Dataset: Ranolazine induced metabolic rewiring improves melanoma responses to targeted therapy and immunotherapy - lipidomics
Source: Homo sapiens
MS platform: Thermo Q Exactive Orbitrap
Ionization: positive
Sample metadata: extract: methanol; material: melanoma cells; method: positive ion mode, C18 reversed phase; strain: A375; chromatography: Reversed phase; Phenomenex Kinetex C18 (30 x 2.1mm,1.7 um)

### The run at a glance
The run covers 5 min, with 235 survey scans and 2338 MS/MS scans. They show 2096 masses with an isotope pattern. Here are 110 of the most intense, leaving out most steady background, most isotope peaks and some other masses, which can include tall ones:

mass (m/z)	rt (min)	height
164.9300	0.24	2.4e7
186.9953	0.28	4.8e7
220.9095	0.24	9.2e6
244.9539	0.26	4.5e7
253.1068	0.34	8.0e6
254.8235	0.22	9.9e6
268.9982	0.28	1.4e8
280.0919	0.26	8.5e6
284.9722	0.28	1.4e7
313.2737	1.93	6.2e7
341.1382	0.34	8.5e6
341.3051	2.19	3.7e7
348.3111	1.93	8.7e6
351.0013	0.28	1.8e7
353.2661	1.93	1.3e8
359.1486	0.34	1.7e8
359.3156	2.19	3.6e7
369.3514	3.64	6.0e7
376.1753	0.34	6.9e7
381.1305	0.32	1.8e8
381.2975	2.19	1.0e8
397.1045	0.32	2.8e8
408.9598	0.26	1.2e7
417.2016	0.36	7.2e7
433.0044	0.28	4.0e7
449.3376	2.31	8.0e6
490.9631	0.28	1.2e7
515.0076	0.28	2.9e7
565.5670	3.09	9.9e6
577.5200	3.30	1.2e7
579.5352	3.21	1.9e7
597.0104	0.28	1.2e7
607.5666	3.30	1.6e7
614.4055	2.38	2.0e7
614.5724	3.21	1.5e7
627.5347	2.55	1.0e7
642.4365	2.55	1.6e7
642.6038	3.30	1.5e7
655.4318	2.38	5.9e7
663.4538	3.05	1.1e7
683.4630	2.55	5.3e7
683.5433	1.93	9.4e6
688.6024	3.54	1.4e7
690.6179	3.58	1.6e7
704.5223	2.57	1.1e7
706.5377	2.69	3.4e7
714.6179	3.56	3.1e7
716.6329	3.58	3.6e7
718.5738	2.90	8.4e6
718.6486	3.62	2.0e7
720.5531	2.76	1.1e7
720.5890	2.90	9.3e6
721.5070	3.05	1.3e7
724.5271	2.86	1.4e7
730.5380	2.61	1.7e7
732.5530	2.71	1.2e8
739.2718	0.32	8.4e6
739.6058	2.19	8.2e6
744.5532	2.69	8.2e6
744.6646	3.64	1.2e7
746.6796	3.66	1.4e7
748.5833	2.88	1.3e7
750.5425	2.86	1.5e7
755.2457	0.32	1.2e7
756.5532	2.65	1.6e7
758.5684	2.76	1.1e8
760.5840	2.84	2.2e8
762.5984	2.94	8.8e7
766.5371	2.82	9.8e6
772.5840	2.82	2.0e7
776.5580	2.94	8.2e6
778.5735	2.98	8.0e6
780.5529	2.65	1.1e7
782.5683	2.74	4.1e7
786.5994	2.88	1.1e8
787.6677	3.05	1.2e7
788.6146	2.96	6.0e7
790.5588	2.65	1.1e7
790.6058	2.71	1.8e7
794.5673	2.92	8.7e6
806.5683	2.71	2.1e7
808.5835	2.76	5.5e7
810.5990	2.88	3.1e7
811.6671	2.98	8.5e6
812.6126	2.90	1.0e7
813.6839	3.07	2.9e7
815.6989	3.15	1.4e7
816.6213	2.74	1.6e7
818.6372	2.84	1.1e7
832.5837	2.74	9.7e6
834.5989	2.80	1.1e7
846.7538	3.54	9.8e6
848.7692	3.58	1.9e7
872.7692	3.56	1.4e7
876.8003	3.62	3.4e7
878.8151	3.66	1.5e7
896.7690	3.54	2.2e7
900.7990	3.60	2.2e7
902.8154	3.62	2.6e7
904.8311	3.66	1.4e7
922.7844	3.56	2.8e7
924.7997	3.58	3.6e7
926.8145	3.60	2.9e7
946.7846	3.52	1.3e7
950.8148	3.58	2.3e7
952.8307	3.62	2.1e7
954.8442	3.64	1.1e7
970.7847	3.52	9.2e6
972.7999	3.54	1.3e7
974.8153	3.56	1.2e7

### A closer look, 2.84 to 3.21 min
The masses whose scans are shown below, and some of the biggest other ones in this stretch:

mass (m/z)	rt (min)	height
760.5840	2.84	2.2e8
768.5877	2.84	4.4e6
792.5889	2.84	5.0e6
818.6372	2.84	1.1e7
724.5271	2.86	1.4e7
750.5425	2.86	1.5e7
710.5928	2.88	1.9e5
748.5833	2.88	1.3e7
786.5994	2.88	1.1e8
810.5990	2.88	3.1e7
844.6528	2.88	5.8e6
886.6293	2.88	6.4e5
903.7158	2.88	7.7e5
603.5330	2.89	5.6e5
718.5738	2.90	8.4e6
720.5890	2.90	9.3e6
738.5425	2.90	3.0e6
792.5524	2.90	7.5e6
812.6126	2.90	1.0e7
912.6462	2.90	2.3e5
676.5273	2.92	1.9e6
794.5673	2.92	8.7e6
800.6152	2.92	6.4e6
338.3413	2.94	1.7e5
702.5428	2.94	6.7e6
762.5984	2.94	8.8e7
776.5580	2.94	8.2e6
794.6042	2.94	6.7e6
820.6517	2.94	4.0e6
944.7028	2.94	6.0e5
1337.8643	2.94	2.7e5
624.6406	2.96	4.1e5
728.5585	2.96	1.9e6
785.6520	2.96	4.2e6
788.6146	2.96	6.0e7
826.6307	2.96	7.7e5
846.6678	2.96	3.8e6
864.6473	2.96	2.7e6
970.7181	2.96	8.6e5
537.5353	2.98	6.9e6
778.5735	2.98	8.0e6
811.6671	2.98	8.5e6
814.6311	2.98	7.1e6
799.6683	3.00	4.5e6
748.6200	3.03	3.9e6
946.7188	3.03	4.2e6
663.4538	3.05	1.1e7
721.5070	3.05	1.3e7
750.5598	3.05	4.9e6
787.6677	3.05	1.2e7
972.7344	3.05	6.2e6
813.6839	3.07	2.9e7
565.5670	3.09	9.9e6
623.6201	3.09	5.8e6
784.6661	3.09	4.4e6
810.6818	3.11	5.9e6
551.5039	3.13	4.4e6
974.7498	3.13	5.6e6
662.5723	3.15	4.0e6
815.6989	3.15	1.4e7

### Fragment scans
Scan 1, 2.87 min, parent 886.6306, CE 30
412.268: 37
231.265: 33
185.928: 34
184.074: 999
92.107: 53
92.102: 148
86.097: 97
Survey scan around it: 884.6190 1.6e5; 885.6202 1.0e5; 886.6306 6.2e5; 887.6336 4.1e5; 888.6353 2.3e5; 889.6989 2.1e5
Ion formula probably C50H90NNaO8P+. Another ion of the same compound would help confirm this.
Peak formulas, by exact mass: 86.097 C5H12N+

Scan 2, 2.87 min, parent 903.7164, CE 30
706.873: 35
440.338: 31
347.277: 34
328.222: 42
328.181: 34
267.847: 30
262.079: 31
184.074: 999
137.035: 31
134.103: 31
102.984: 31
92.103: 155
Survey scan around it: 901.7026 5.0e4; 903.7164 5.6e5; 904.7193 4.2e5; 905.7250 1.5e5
A weak lead: PC 42:2;O, C50H96NO9P, [M+NH4]+.
Peak formulas, by exact mass: 184.074 C5H15NO4P+

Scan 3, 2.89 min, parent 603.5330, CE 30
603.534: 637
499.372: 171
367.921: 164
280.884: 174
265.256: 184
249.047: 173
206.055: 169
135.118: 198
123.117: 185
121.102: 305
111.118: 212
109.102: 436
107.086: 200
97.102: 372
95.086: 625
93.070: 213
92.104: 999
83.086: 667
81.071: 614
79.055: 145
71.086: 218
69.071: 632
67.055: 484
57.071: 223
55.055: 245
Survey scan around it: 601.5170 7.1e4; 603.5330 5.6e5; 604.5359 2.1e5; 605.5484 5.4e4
By mass alone: 135.118 C10H15+, 123.117 C9H15+, 121.102 C9H13+, 111.118 C8H15+, 109.102 C8H13+, 107.086 C8H11+, 97.102 C7H13+, 95.086 C7H11+, 93.070 C7H9+, 83.086 C6H11+, 81.071 C6H9+, 79.055 C6H7+, 71.086 C5H11+, 69.071 C5H9+, 67.055 C5H7+, 57.071 C4H9+, 55.055 C4H7+.

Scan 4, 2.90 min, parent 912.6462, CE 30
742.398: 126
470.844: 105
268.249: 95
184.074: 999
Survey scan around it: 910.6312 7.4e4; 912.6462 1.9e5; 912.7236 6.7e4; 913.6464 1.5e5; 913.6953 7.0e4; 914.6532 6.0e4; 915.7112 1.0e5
Ion formula probably C54H91NO8P+.
Peak formulas, by exact mass: 184.074 C5H15NO4P+

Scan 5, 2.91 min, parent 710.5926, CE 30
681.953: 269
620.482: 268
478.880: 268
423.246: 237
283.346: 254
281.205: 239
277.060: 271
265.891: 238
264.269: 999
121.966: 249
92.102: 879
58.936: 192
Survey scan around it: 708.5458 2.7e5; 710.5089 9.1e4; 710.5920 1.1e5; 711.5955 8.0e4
Ion formula probably C42H80NO7+. Some main peaks are unassigned, so the spectrum may be mixed.

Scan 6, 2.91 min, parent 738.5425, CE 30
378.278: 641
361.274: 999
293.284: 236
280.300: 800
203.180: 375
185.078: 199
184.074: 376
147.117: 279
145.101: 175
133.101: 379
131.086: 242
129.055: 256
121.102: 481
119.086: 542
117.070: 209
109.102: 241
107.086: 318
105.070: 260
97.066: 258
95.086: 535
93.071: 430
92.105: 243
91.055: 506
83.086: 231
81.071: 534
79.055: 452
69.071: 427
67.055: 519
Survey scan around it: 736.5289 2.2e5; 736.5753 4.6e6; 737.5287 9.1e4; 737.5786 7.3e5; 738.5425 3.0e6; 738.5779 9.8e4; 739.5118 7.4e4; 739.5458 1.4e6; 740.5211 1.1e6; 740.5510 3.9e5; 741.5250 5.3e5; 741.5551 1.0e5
Ion formula C42H77NO7P+; adduct and structure open. Likely class: Glycerophospholipids.
Peak formulas, by exact mass: 378.278 C19H41NO4P+ | 203.180 C15H23+ | 184.074 C5H15NO4P+ | 147.117 C11H15+ | 133.101 C10H13+ | 131.086 C10H11+ | 129.055 C6H9O3+ | 121.102 C9H13+ | 119.086 C9H11+ | 117.070 C9H9+ | 109.102 C8H13+ | 107.086 C8H11+ | 105.070 C8H9+ | 97.066 C6H9O+ | 95.086 C7H11+ | 93.071 C7H9+ | 91.055 C7H7+ | 83.086 C6H11+ | 81.071 C6H9+ | 79.055 C6H7+ | 69.071 C5H9+ | 67.055 C5H7+

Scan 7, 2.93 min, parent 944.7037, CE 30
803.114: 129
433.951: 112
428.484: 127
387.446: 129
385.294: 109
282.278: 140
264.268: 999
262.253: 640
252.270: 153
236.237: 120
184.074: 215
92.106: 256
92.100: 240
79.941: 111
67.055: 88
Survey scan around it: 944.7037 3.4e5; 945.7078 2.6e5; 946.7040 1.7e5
Ion formula C52H98NO13+; adduct and structure open.

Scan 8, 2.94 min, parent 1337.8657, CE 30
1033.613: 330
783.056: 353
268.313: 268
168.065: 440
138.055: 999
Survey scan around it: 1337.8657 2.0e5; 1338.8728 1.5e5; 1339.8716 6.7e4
C68H125N2O23+; most likely C68H124N2O23 as [M+H]+. No structure assigned. Likely class: Sphingolipids.
Peak formulas, by exact mass: 1033.613 C51H89N2O19+ | 138.055 C7H8NO2+
Possible structures (probability): Gb4Cer d18:1/24:1, CCCCCCCCC=CCCCCCCCCCCCCCC(=O)NC(COC1OC(CO)C(OC2OC(CO)C(OC3OC(CO)C(O)C(OC4OC(CO)C(O)C(O)C4NC(C)=O)C3O)C(O)C2O)C(O)C1O)C(O)C=CCCCCCCCCCCCCC as [M+H]+ 43% | iGb4Cer d18:1/24:1, CCCCCCCCC=CCCCCCCCCCCCCCC(=O)NC(COC1OC(CO)C(OC2OC(CO)C(O)C(OC3OC(CO)C(O)C(OC4OC(CO)C(O)C(O)C4NC(C)=O)C3O)C2O)C(O)C1O)C(O)C=CCCCCCCCCCCCCC as [M+H]+ 7% | GalGb3Cer d18:0/26:4, CCCCCC=CCC=CCC=CCC=CCCCCCCCCCC(=O)NC(COC1OC(CO)C(OC2OC(CO)C(OC3OC(CO)C(O)C(OC4OC(CO)C(O)C(O)C4O)C3O)C(O)C2O)C(O)C1O)C(O)CCCCCCCCCCCCCCC as [M+NH4]+ 4% | other 46%

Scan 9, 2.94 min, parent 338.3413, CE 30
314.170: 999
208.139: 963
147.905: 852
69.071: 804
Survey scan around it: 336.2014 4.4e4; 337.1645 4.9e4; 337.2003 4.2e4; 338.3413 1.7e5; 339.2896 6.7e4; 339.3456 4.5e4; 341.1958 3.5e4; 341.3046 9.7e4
Ion formula probably C22H44NO+. A better scan would help confirm this. Some main peaks are unassigned, so the spectrum may be mixed.

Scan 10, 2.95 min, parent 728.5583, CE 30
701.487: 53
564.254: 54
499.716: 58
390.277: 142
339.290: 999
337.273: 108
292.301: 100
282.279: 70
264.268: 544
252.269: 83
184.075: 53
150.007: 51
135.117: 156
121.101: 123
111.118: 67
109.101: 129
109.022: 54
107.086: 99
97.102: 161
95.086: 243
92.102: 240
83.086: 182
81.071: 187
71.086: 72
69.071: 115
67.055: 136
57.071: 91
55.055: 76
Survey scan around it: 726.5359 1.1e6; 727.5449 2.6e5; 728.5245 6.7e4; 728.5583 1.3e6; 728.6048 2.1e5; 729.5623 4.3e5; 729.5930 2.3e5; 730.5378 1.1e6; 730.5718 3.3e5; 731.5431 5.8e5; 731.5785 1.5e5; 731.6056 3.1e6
Ion formula C41H79NO7P+; adduct and structure open.

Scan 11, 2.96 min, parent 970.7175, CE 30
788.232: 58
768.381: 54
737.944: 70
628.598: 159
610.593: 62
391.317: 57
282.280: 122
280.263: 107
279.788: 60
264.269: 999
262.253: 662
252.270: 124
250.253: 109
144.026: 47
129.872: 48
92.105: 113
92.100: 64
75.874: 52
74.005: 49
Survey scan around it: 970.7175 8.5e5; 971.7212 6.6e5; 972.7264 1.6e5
Ion formula probably C54H100NO13+. A better scan would help confirm this.

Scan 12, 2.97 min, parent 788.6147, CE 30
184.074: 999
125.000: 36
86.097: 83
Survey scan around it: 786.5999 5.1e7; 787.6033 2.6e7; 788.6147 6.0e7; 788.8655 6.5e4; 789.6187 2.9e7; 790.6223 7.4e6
[M+H]+ of PC 36:1, C44H86NO8P (rule-based lipid annotation).
Peak formulas, by exact mass: 184.074 C5H15NO4P+ | 86.097 C5H12N+

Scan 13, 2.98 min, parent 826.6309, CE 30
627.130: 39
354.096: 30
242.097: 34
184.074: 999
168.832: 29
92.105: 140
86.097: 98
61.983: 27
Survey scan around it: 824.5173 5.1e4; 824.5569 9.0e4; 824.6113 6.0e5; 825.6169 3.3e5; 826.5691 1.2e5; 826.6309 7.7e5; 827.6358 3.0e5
Ion formula probably C47H89NO8P+.
Peak formulas, by exact mass: 184.074 C5H15NO4P+ | 86.097 C5H12N+

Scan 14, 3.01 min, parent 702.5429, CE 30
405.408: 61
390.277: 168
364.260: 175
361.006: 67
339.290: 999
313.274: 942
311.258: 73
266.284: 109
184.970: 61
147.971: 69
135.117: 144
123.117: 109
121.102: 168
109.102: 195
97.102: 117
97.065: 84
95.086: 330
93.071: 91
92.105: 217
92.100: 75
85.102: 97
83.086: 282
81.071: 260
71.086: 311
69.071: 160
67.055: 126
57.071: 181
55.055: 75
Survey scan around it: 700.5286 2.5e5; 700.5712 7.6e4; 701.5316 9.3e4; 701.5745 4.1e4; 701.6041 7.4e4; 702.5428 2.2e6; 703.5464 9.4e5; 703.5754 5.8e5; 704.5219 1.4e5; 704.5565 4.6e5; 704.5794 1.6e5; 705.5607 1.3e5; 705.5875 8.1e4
Ion formula C39H77NO7P+; adduct and structure open.

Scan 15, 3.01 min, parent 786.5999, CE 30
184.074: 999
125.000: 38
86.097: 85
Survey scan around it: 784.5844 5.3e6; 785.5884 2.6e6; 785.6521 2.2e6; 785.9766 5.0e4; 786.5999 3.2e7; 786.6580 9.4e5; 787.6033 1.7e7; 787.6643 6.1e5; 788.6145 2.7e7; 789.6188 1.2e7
PC 36:2, C44H84NO8P, [M+H]+; phosphatidylcholine by its class-specific fragments.
Peak formulas, by exact mass: 184.074 C5H15NO4P+ | 86.097 C5H12N+

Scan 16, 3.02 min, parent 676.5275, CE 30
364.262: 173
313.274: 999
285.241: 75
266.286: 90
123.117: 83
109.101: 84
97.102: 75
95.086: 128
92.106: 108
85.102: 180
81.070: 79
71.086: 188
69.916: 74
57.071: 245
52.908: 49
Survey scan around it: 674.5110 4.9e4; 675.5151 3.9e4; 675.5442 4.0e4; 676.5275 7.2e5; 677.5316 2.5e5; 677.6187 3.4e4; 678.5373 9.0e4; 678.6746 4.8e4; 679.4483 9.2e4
C37H75NO7P+; most likely C37H74NO7P as [M+H]+. No structure assigned. Likely class: Glycerophospholipids.
Peak formulas, by exact mass: 364.262 C18H39NO4P+ | 313.274 C19H37O3+ | 266.286 C18H36N+ | 123.117 C9H15+ | 109.101 C8H13+ | 97.102 C7H13+ | 95.086 C7H11+ | 85.102 C6H13+ | 81.070 C6H9+ | 71.086 C5H11+ | 57.071 C4H9+

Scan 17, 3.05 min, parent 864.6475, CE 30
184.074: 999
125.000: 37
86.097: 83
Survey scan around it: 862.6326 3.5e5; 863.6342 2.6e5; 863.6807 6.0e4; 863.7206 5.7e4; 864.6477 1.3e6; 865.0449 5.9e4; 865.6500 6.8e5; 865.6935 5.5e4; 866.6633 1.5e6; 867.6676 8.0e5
PC 42:5, C50H90NO8P, [M+H]+; phosphatidylcholine by its class-specific fragments. Sum composition; the individual chains are not resolved.
Peak formulas, by exact mass: 184.074 C5H15NO4P+ | 86.097 C5H12N+

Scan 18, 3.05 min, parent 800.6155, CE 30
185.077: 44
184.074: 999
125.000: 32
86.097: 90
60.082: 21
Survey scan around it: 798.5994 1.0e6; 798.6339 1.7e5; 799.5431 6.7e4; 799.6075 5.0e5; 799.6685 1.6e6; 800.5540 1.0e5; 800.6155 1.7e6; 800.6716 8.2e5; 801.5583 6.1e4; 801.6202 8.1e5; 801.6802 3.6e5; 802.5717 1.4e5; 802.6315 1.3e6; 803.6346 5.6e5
Ion formula C45H87NO8P+; adduct and structure open. Likely class: Glycerophospholipids.
Peak formulas, by exact mass: 184.074 C5H15NO4P+ | 86.097 C5H12N+

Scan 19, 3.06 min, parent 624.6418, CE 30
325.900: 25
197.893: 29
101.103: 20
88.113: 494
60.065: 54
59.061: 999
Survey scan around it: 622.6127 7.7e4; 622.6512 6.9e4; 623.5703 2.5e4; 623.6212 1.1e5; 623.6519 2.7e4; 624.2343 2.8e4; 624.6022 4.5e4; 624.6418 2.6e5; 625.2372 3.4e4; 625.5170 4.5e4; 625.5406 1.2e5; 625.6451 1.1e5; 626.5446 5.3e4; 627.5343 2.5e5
By mass alone: 88.113 C5H14N+, 59.061 C2H7N2+.

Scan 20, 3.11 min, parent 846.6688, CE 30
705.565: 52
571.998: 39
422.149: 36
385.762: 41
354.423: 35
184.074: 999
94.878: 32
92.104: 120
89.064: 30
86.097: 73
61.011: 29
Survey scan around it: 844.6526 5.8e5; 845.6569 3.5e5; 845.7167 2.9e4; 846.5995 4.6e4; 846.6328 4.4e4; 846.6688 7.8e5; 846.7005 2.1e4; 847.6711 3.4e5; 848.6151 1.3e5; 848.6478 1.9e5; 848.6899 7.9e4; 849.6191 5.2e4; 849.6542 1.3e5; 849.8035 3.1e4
Ion formula C49H94NNaO6P+; adduct and structure open. Another ion of the same compound would help confirm this.
Peak formulas, by exact mass: 705.565 C43H78O5P+ | 86.097 C5H12N+

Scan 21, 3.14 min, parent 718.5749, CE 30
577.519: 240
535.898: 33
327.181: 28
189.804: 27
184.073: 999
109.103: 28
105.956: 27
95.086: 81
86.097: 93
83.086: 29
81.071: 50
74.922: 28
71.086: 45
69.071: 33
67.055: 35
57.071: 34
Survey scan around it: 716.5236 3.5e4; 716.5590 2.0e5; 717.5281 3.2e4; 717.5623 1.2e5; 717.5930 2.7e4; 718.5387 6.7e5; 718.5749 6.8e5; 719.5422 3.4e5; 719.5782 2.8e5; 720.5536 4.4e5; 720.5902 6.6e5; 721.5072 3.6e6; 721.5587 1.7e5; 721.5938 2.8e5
Lipid: PC O-32:1 (C40H80NO7P, [M+H]+). Only the total of carbons and double bonds is known.
Peak formulas, by exact mass: 184.073 C5H15NO4P+ | 95.086 C7H11+ | 86.097 C5H12N+ | 81.071 C6H9+ | 71.086 C5H11+

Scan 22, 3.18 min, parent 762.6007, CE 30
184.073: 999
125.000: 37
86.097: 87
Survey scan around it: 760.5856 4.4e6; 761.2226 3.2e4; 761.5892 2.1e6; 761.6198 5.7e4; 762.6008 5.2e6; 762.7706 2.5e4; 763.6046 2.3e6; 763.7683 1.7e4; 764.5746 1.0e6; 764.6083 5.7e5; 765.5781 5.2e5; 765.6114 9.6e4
Fragments are those of a phosphatidylcholine. Mass fits PC 34:0, C42H84NO8P, as [M+H]+.
Peak formulas, by exact mass: 184.073 C5H15NO4P+ | 86.097 C5H12N+

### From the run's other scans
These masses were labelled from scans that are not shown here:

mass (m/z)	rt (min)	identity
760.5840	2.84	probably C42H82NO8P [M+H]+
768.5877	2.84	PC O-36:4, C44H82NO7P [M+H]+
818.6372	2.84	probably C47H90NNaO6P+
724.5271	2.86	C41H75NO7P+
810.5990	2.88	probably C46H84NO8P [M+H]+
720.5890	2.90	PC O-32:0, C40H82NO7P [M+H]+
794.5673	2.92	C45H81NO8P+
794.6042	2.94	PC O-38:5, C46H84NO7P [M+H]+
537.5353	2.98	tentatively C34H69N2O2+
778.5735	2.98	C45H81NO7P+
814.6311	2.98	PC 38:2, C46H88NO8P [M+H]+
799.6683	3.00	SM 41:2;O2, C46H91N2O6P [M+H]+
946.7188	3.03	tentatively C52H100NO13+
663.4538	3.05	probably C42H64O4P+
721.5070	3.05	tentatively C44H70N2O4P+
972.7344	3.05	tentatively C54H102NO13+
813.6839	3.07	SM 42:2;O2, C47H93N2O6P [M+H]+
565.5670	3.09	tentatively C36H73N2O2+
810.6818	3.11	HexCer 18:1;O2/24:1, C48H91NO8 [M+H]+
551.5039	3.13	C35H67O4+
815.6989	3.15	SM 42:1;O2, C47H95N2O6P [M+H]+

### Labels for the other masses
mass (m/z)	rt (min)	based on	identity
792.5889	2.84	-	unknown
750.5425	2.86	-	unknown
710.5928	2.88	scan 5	tentatively C42H80NO7+ (the spectrum may be mixed)
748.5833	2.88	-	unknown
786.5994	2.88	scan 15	PC 36:2, C44H84NO8P [M+H]+
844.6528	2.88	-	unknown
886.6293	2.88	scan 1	tentatively C50H90NNaO8P+
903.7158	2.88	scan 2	tentatively PC 42:2;O, C50H96NO9P [M+NH4]+
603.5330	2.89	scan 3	unknown
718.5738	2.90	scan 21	PC O-32:1, C40H80NO7P [M+H]+
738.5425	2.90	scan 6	C42H77NO7P+
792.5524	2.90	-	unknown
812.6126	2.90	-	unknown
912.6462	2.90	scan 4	tentatively C54H91NO8P+
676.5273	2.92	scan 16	probably C37H74NO7P [M+H]+
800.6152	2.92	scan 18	C45H87NO8P+
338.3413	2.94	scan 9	tentatively C22H44NO+ (the spectrum may be mixed)
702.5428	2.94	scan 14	probably C39H77NO7P+
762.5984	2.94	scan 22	PC 34:0, C42H84NO8P [M+H]+
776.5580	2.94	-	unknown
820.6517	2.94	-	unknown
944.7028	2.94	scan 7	probably C52H98NO13+
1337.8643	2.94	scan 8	probably C68H124N2O23 [M+H]+
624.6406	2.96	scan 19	unknown
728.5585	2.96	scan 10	probably C41H79NO7P+
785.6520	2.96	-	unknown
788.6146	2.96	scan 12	PC 36:1, C44H86NO8P [M+H]+
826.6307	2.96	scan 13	tentatively C47H89NO8P+
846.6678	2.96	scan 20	probably C49H94NNaO6P+
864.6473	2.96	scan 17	PC 42:5, C50H90NO8P [M+H]+
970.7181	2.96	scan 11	tentatively C54H100NO13+
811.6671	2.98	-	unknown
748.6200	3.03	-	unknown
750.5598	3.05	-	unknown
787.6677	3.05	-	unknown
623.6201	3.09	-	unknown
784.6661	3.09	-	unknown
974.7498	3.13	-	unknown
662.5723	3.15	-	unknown